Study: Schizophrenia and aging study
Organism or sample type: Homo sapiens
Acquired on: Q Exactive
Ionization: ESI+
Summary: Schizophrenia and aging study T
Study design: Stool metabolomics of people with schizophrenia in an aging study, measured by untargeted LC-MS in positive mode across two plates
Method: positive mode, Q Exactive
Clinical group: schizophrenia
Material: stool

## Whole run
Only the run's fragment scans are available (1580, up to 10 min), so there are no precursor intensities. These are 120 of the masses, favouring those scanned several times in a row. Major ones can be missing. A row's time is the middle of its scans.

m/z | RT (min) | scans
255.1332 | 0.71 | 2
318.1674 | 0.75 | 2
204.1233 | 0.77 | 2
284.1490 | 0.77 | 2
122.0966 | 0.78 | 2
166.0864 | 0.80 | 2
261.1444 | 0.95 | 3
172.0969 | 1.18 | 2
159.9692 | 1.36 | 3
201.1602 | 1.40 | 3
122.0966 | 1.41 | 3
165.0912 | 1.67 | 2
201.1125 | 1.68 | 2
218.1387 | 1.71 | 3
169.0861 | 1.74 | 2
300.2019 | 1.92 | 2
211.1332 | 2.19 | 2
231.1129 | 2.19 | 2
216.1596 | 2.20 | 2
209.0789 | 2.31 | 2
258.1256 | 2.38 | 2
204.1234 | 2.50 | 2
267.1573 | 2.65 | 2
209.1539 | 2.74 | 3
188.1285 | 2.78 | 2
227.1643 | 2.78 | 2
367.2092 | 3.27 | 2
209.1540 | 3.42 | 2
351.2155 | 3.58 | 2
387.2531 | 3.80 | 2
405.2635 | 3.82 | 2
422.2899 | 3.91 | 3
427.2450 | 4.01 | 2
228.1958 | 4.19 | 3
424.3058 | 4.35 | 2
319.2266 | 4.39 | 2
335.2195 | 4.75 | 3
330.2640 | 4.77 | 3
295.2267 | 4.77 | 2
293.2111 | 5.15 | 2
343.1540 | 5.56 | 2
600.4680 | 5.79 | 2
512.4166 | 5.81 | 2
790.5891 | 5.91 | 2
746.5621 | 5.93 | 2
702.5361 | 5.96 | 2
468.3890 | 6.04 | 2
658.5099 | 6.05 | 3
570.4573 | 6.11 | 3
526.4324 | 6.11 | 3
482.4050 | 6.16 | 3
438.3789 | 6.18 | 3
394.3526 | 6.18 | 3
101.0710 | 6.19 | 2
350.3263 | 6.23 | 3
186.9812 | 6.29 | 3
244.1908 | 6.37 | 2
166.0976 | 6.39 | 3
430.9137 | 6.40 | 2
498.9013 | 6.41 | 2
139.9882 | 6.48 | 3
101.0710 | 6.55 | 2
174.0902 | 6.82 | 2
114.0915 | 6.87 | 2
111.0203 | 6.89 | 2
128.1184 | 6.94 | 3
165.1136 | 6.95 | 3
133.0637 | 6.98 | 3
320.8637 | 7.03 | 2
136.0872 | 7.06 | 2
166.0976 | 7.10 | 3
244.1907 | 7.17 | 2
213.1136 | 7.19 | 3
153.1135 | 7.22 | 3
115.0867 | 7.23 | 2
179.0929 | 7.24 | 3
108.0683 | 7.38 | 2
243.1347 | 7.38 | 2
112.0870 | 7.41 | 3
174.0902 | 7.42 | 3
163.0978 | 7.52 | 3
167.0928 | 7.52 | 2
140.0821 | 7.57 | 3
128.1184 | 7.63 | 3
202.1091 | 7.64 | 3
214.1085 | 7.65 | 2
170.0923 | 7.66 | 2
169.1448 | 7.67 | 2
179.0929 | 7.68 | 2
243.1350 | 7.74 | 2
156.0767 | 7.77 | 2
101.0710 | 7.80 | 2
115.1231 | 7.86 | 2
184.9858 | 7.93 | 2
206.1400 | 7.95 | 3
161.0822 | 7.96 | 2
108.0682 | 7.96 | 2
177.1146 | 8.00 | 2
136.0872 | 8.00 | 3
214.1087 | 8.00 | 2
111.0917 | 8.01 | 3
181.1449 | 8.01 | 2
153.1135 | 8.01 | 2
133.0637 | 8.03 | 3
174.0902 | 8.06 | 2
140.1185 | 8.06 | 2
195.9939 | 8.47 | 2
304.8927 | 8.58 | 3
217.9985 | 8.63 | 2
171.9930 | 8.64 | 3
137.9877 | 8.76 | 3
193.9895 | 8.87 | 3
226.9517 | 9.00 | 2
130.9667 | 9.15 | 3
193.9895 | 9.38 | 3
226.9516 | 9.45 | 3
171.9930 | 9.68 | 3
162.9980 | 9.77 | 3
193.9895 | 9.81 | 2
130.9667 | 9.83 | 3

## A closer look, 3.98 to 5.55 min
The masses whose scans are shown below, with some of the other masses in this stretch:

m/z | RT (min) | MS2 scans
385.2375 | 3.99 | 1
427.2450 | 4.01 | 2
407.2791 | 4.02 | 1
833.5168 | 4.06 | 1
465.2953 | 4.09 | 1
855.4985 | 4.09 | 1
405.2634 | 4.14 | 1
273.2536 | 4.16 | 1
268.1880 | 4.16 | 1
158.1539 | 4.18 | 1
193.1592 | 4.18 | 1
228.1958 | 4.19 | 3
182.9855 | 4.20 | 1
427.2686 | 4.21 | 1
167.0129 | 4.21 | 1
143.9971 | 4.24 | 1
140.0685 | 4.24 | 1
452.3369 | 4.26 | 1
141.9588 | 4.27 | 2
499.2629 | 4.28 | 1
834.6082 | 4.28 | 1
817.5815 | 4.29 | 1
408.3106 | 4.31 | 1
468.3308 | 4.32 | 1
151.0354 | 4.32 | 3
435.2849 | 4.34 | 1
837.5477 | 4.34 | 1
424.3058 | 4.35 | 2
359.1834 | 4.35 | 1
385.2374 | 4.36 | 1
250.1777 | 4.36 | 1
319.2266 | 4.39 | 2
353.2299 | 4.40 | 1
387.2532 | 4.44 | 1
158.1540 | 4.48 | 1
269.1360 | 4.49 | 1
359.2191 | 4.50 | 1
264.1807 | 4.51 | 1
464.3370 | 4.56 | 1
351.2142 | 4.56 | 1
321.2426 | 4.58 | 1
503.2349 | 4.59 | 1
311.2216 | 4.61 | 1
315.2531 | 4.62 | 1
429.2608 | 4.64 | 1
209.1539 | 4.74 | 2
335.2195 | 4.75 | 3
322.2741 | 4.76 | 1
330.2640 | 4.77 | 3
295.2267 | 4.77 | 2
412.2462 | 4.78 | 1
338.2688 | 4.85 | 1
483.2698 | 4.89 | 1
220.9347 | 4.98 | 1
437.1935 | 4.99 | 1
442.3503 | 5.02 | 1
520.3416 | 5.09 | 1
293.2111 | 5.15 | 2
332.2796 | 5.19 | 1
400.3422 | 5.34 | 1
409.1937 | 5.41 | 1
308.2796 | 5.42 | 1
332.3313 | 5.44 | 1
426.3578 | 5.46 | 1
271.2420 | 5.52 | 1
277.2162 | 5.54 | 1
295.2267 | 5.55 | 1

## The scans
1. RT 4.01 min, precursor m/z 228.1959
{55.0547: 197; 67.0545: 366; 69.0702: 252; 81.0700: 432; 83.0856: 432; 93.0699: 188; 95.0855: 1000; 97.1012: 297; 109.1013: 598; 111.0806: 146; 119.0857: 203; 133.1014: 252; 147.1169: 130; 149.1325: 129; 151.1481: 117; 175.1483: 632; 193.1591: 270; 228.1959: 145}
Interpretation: Ion formula C13H26NO2+; adduct and structure open. (p = 1.00). Class: Fatty Acyls.
Peak formulas, by exact mass: 228.1959 = precursor; 193.1591 = C13H21O+ loss of H2O + NH3; 175.1483 = C13H19+ loss of 2 H2O + NH3; 151.1481 = C11H19+ loss of C2H7NO2; 149.1325 = C11H17+; 147.1169 = C11H15+; 133.1014 = C10H13+; 119.0857 = C9H11+; 111.0806 = C7H11O+; 109.1013 = C8H13+; 97.1012 = C7H13+; 95.0855 = C7H11+; 93.0699 = C7H9+; 83.0856 = C6H11+; 81.0700 = C6H9+; 69.0702 = C5H9+; 67.0545 = C5H7+; 55.0547 = C4H7+

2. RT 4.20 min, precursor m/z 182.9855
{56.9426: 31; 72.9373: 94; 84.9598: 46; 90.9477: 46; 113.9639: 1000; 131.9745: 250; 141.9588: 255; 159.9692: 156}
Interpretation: Reads as inorganic or metal-containing ion. (p = 0.80)

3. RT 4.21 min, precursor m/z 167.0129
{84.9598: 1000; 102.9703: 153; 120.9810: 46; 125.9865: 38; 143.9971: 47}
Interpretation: Reads as inorganic or metal-containing ion. (p = 0.80)

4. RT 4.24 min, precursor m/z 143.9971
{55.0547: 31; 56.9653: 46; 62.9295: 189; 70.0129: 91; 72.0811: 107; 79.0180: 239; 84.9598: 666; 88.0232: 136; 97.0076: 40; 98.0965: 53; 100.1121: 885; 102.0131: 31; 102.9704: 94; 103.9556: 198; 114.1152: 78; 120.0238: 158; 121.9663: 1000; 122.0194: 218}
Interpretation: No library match. No confident formula. Fragments with one fitting formula: 79.0180 C5H3O+.

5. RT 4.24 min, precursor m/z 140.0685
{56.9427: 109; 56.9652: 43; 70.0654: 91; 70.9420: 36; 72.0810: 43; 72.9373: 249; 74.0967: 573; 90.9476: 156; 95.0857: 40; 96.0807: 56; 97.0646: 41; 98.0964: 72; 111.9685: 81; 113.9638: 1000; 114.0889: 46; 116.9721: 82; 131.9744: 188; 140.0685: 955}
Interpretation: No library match. No confident formula. Fragments with one fitting formula: 70.0654 C4H8N+.

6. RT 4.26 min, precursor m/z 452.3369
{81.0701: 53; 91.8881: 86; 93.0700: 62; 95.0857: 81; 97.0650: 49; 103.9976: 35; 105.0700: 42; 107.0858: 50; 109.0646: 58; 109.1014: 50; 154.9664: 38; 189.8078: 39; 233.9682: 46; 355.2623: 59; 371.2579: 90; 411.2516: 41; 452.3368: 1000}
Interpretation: Ion formula probably C26H46NO5+. (p = 0.77).
Peak formulas, by exact mass: 452.3368 = precursor; 371.2579 = C24H35O3+; 355.2623 = C24H35O2+; 109.1014 = C8H13+; 109.0646 = C7H9O+; 107.0858 = C8H11+; 105.0700 = C8H9+; 103.9976 = C2H2NO4+; 97.0650 = C6H9O+; 95.0857 = C7H11+; 93.0700 = C7H9+; 81.0701 = C6H9+

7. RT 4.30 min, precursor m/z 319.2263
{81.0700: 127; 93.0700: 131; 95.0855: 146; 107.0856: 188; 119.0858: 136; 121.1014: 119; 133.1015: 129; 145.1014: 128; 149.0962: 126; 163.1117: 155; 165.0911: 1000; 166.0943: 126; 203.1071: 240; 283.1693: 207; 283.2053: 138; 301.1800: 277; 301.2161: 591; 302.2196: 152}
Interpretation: Ion formula C20H31O3+; adduct and structure open. (p = 0.99).
Peak formulas, by exact mass: 301.2161 = C20H29O2+ loss of H2O; 283.2053 = C20H27O+ loss of 2 H2O; 203.1071 = C13H15O2+; 165.0911 = C10H13O2+; 163.1117 = C11H15O+; 149.0962 = C10H13O+; 145.1014 = C11H13+; 133.1015 = C10H13+; 121.1014 = C9H13+; 119.0858 = C9H11+; 107.0856 = C8H11+; 95.0855 = C7H11+; 93.0700 = C7H9+; 81.0700 = C6H9+

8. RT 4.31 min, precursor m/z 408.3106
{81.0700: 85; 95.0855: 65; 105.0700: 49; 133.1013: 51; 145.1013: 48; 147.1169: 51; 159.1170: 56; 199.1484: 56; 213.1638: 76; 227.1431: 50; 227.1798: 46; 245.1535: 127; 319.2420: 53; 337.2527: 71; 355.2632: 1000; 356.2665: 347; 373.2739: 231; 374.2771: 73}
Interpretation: Tentatively 7alpha-hydroxy-3-oxo-5beta-cholan-24-oate, CC(CCC(=O)O)C1CCC2C3C(O)CC4CC(=O)CCC4(C)C3CCC12C or a related isomer (C24H38O4, [M+NH4]+). (p = 0.67). Class: Steroids and steroid derivatives.
Peak formulas, by exact mass: 373.2739 = C24H37O3+ loss of H2O + NH3; 355.2632 = C24H35O2+ loss of 2 H2O + NH3; 337.2527 = C24H33O+; 319.2420 = C24H31+; 213.1638 = C16H21+; 199.1484 = C15H19+; 159.1170 = C12H15+; 147.1169 = C11H15+; 145.1013 = C11H13+; 133.1013 = C10H13+; 105.0700 = C8H9+; 95.0855 = C7H11+; 81.0700 = C6H9+

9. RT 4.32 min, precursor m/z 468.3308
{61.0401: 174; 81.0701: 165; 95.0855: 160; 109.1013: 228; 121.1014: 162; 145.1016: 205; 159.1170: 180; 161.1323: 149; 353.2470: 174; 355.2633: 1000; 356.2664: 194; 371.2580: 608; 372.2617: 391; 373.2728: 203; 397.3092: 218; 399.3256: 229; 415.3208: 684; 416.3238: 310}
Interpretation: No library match. No confident formula. Fragments with one fitting formula: 161.1323 C12H17+, 159.1170 C12H15+, 145.1016 C11H13+, 121.1014 C9H13+, 109.1013 C8H13+, 95.0855 C7H11+, 81.0701 C6H9+.

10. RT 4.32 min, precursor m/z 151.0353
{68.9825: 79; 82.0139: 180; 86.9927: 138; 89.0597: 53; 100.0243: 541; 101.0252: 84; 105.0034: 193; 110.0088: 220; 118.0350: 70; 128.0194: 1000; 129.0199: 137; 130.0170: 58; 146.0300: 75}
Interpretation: Reads as magnesium adduct ion (MgC5H7N2O2+). (p = 0.79)

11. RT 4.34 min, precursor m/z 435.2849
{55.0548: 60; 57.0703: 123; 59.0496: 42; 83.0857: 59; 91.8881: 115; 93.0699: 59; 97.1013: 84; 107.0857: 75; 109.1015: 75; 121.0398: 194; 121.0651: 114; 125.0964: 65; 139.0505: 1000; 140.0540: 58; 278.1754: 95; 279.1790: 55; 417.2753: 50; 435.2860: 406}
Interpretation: Ion formula C24H39N2O5+; adduct and structure open. (p = 0.97).
Peak formulas, by exact mass: 435.2860 = precursor; 417.2753 = C24H37N2O4+ loss of H2O; 278.1754 = C16H24NO3+; 139.0505 = C6H7N2O2+; 125.0964 = C8H13O+; 121.0651 = C8H9O+; 121.0398 = C6H5N2O+; 109.1015 = C8H13+; 107.0857 = C8H11+; 97.1013 = C7H13+; 93.0699 = C7H9+; 83.0857 = C6H11+; 59.0496 = C3H7O+; 57.0703 = C4H9+; 55.0548 = C4H7+

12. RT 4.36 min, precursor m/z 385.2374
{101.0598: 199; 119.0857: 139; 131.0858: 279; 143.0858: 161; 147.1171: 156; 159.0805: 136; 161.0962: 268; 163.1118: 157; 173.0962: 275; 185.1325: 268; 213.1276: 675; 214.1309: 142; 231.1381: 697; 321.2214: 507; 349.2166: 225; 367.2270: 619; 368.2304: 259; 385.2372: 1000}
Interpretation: Ion formula C24H33O4+; adduct and structure open. (p = 1.00). Class: Steroids and steroid derivatives.
Possible structures for C24H32O4 [M+H]+ (probability): CC(CCC(=O)O)C1CCC2C3C=CC4=CC(=O)CCC4(C)C3CC(=O)C12C (0.23); other (0.77)
Peak formulas, by exact mass: 385.2372 = precursor; 367.2270 = C24H31O3+ loss of H2O; 349.2166 = C24H29O2+ loss of 2 H2O; 321.2214 = C23H29O+ loss of CH2O2 + H2O; 231.1381 = C15H19O2+; 213.1276 = C15H17O+; 185.1325 = C14H17+; 173.0962 = C12H13O+; 163.1118 = C11H15O+; 161.0962 = C11H13O+; 159.0805 = C11H11O+; 147.1171 = C11H15+; 143.0858 = C11H11+; 131.0858 = C10H11+; 119.0857 = C9H11+; 101.0598 = C5H9O2+

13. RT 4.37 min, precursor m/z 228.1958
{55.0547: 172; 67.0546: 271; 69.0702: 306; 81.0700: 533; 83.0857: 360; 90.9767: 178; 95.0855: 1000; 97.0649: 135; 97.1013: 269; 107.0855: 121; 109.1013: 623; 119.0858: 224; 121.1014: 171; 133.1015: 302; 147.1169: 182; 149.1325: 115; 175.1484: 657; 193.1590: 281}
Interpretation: Ion formula C13H26NO2+; adduct and structure open. (p = 1.00). Class: Fatty Acyls.
Peak formulas, by exact mass: 193.1590 = C13H21O+ loss of H2O + NH3; 175.1484 = C13H19+ loss of 2 H2O + NH3; 149.1325 = C11H17+; 147.1169 = C11H15+; 133.1015 = C10H13+; 121.1014 = C9H13+; 119.0858 = C9H11+; 109.1013 = C8H13+; 107.0855 = C8H11+; 97.1013 = C7H13+; 97.0649 = C6H9O+; 95.0855 = C7H11+; 83.0857 = C6H11+; 81.0700 = C6H9+; 69.0702 = C5H9+; 67.0546 = C5H7+; 55.0547 = C4H7+

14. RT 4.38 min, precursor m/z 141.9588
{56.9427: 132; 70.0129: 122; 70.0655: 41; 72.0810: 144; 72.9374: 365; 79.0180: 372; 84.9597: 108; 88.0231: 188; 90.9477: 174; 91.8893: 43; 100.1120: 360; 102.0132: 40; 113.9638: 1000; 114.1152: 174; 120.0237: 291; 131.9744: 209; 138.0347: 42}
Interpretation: Reads as iron adduct ion (FeC3H4NO2+). (p = 0.97)

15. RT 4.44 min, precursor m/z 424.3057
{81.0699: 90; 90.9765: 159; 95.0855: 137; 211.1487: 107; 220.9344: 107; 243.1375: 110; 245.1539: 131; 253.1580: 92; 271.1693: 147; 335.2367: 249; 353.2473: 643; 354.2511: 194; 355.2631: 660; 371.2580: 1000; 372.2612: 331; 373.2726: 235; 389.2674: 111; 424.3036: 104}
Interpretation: Tentatively 3-alpha-7-beta-12-keto, CC(CCC(=O)O)C1CCC2C3C(O)CC4CC(O)CCC4(C)C3CC(=O)C12C or a related isomer (C24H38O5, [M+NH4]+).

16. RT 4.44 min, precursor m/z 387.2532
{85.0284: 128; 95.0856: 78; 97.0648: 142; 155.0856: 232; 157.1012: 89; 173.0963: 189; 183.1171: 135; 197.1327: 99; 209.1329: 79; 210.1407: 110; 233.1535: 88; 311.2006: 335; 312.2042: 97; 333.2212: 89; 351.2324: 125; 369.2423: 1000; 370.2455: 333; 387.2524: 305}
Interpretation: Ion formula C24H35O4+; adduct and structure open. (p = 1.00). Class: Steroids and steroid derivatives. May be an in-source fragment.
Peak formulas, by exact mass: 387.2524 = precursor; 369.2423 = C24H33O3+ loss of H2O; 351.2324 = C24H31O2+ loss of 2 H2O; 333.2212 = C24H29O+ loss of 3 H2O; 311.2006 = C21H27O2+ loss of C3H8O2; 233.1535 = C15H21O2+; 210.1407 = C16H18+•; 209.1329 = C16H17+; 197.1327 = C15H17+; 183.1171 = C14H15+; 173.0963 = C12H13O+; 157.1012 = C12H13+; 155.0856 = C12H11+; 97.0648 = C6H9O+; 95.0856 = C7H11+; 85.0284 = C4H5O2+

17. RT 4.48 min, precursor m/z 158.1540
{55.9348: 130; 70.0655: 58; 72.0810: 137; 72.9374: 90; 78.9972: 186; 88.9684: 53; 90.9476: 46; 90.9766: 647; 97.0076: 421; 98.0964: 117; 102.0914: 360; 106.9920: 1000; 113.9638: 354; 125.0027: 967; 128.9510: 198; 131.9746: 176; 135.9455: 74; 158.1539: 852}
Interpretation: Ion formula probably C9H20NO+. Some main peaks are unassigned, so the spectrum may be mixed.

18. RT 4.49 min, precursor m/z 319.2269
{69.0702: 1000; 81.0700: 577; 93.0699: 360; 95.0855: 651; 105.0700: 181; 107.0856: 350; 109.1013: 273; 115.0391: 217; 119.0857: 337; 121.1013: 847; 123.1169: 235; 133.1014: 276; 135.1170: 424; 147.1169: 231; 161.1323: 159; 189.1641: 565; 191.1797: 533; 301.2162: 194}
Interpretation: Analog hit: FA 18:3;O | [M+H-H2O]+ | delta +42.0106 | +C2H2O. That gives C20H31O3+. The link is tentative.
Peak formulas, by exact mass: 161.1323 = C12H17+; 147.1169 = C11H15+; 135.1170 = C10H15+; 133.1014 = C10H13+; 123.1169 = C9H15+; 121.1013 = C9H13+; 119.0857 = C9H11+; 109.1013 = C8H13+; 107.0856 = C8H11+; 105.0700 = C8H9+; 95.0855 = C7H11+; 93.0699 = C7H9+; 81.0700 = C6H9+; 69.0702 = C5H9+

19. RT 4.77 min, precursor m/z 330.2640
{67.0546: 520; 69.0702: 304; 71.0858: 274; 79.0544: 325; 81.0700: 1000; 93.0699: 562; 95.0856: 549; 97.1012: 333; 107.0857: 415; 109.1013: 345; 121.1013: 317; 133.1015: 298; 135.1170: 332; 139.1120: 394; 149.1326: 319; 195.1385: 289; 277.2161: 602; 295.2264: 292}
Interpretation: Ion formula C18H36NO4+; adduct and structure open. (p = 1.00).
Peak formulas, by exact mass: 295.2264 = C18H31O3+ loss of H2O + NH3; 277.2161 = C18H29O2+ loss of 2 H2O + NH3; 149.1326 = C11H17+; 139.1120 = C9H15O+; 135.1170 = C10H15+; 133.1015 = C10H13+; 121.1013 = C9H13+; 109.1013 = C8H13+; 107.0857 = C8H11+; 97.1012 = C7H13+; 95.0856 = C7H11+; 93.0699 = C7H9+; 81.0700 = C6H9+; 79.0544 = C6H7+; 71.0858 = C5H11+; 69.0702 = C5H9+; 67.0546 = C5H7+

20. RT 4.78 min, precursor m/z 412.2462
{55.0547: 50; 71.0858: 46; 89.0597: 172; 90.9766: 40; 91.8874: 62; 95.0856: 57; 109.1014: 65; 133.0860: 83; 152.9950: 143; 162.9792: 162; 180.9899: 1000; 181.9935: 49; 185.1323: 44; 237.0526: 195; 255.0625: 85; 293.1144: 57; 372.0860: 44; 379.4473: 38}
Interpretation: C18H39NO7P+; most likely C18H35O7P as [M+NH4]+. No structure assigned. (p = 0.77).
Peak formulas, by exact mass: 255.0625 = C8H16O7P+; 185.1323 = C14H17+; 180.9899 = C4H6O6P+; 162.9792 = C4H4O5P+; 152.9950 = C3H6O5P+; 133.0860 = C6H13O3+; 109.1014 = C8H13+; 95.0856 = C7H11+; 89.0597 = C4H9O2+; 71.0858 = C5H11+; 55.0547 = C4H7+

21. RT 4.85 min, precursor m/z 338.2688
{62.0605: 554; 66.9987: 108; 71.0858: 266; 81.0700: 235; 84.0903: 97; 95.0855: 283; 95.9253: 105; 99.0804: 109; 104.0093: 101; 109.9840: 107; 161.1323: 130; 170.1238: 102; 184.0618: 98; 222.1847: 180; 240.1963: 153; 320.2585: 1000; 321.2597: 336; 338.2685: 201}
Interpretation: Ion formula C20H36NO3+; adduct and structure open. (p = 0.99).
Peak formulas, by exact mass: 338.2685 = precursor; 320.2585 = C20H34NO2+ loss of H2O; 240.1963 = C14H26NO2+ loss of C6H10O; 222.1847 = C14H24NO+; 161.1323 = C12H17+; 99.0804 = C6H11O+; 95.0855 = C7H11+; 81.0700 = C6H9+; 71.0858 = C5H11+; 62.0605 = C2H8NO+

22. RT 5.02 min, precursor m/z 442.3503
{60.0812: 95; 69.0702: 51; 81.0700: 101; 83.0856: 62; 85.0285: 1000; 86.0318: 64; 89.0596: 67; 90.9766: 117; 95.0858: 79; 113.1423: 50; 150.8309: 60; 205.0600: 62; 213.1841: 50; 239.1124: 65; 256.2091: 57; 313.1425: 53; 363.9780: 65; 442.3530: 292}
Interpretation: Ion formula C25H48NO5+; adduct and structure open. (p = 0.98).
Peak formulas, by exact mass: 442.3530 = precursor; 95.0858 = C7H11+; 85.0285 = C4H5O2+; 83.0856 = C6H11+; 81.0700 = C6H9+; 69.0702 = C5H9+; 60.0812 = C3H10N+

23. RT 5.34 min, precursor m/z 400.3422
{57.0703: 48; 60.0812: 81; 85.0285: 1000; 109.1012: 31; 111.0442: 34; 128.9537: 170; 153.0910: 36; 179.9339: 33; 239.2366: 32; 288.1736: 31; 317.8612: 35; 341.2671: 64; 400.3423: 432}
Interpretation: Lipid: CAR 16:0 (C23H45NO4, [M+H]+).
Peak formulas, by exact mass: 400.3423 = precursor; 85.0285 = C4H5O2+; 60.0812 = C3H10N+; 57.0703 = C4H9+

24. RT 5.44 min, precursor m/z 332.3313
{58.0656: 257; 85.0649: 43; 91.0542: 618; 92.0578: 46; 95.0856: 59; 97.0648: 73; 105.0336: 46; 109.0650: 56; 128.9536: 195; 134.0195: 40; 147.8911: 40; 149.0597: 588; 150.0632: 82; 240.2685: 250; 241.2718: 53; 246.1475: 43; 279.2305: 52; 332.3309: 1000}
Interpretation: Ion formula C23H42N+; adduct and structure open. (p = 1.00). Class: Benzene and substituted derivatives.
Peak formulas, by exact mass: 332.3309 = precursor; 240.2685 = C16H34N+ loss of C7H8; 95.0856 = C7H11+; 91.0542 = C7H7+; 58.0656 = C3H8N+

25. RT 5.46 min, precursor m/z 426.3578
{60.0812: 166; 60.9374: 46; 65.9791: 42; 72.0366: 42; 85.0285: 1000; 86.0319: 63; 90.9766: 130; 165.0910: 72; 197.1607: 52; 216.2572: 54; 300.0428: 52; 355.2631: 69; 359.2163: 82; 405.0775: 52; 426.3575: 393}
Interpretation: Ion formula C25H48NO4+; adduct and structure open. (p = 0.98). Class: Fatty Acyls. This scan alone may not settle the call.
Peak formulas, by exact mass: 426.3575 = precursor; 165.0910 = C10H13O2+; 85.0285 = C4H5O2+; 60.0812 = C3H10N+

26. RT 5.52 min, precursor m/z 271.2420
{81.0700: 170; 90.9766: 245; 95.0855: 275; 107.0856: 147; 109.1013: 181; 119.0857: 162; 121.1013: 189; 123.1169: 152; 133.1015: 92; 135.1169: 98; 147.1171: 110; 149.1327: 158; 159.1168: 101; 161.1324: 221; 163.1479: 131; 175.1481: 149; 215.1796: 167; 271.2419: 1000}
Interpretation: Ion formula C20H31+; adduct and structure open. (p = 1.00).
Peak formulas, by exact mass: 271.2419 = precursor; 215.1796 = C16H23+ loss of C4H8; 175.1481 = C13H19+ loss of C7H12; 163.1479 = C12H19+; 161.1324 = C12H17+; 159.1168 = C12H15+; 149.1327 = C11H17+; 147.1171 = C11H15+; 135.1169 = C10H15+; 133.1015 = C10H13+; 123.1169 = C9H15+; 121.1013 = C9H13+; 119.0857 = C9H11+; 109.1013 = C8H13+; 107.0856 = C8H11+; 95.0855 = C7H11+; 81.0700 = C6H9+

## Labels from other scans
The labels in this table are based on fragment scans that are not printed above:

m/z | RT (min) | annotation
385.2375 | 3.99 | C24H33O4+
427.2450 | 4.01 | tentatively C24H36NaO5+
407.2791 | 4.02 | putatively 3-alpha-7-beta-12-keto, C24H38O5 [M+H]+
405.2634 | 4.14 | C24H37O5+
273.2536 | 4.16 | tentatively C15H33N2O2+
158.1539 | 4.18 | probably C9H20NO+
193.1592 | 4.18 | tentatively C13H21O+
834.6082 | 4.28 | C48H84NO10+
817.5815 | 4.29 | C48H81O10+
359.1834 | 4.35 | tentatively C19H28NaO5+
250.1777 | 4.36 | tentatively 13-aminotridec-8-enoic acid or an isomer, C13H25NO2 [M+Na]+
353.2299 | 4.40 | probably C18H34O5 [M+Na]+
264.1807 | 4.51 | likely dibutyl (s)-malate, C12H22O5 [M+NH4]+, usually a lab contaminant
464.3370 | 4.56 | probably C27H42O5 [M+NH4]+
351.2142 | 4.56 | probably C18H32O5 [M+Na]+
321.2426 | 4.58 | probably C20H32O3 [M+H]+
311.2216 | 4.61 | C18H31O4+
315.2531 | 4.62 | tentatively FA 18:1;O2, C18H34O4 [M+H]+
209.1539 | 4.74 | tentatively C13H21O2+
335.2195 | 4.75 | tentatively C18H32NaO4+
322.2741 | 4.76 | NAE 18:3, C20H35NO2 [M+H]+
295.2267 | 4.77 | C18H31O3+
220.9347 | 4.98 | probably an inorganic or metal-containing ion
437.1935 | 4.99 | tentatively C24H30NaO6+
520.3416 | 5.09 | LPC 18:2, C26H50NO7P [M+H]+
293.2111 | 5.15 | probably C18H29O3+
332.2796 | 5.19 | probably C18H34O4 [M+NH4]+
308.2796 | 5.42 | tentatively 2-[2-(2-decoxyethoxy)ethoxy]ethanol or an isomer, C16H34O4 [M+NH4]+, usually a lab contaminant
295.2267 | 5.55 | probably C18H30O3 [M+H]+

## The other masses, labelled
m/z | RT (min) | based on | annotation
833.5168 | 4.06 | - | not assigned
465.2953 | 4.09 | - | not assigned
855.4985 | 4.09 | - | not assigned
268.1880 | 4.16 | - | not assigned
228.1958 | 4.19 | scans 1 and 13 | C13H26NO2+
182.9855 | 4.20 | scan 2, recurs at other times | probably an inorganic or metal-containing ion (perhaps background, or a peak's tail)
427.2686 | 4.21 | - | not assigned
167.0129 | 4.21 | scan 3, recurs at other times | probably an inorganic or metal-containing ion (perhaps background, or a peak's tail)
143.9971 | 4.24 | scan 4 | not assigned
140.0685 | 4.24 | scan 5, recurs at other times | not assigned (perhaps background, or a peak's tail)
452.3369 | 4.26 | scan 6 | tentatively C26H46NO5+
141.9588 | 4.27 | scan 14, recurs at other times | probably an iron adduct ion (perhaps background, or a peak's tail)
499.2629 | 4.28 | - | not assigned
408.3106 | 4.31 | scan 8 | tentatively 7alpha-hydroxy-3-oxo-5beta-cholan-24-oate or an isomer, C24H38O4 [M+NH4]+
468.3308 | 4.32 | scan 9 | not assigned
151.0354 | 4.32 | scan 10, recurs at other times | probably a magnesium adduct ion (perhaps background, or a peak's tail)
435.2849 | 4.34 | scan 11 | C24H39N2O5+
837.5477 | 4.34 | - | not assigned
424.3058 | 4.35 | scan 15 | tentatively 3-alpha-7-beta-12-keto or an isomer, C24H38O5 [M+NH4]+
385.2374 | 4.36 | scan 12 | C24H33O4+
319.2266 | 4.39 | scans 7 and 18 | C20H31O3+
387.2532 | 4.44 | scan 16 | C24H35O4+
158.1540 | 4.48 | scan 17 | tentatively C9H20NO+ (the spectrum may be mixed)
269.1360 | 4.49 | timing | probably [M+Na]+ of the molecule that gives 264.1807 (likely dibutyl (s)-malate), usually a lab contaminant
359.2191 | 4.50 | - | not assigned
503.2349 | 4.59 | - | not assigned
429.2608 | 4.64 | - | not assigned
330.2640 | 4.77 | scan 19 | C18H36NO4+
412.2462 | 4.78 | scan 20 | probably C18H35O7P [M+NH4]+
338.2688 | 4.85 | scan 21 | C20H36NO3+
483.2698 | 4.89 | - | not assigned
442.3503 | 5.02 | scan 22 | C25H48NO5+
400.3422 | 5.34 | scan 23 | CAR 16:0, C23H45NO4 [M+H]+
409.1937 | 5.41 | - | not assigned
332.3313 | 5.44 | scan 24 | C23H42N+
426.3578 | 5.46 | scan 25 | probably C25H48NO4+
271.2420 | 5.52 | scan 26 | C20H31+
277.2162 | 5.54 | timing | probably [M+H-H2O]+ of the molecule that gives 295.2267 (C18H30O3)

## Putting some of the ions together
- At 4.51 min, 2 masses probably come from one molecule, likely dibutyl (s)-malate (C12H22O5), usually a lab contaminant: 264.1807 [M+NH4]+ and 269.1360 [M+Na]+.
- At 5.55 min, 2 masses probably come from one molecule, C18H30O3: 295.2267 [M+H]+ and 277.2162 [M+H-H2O]+.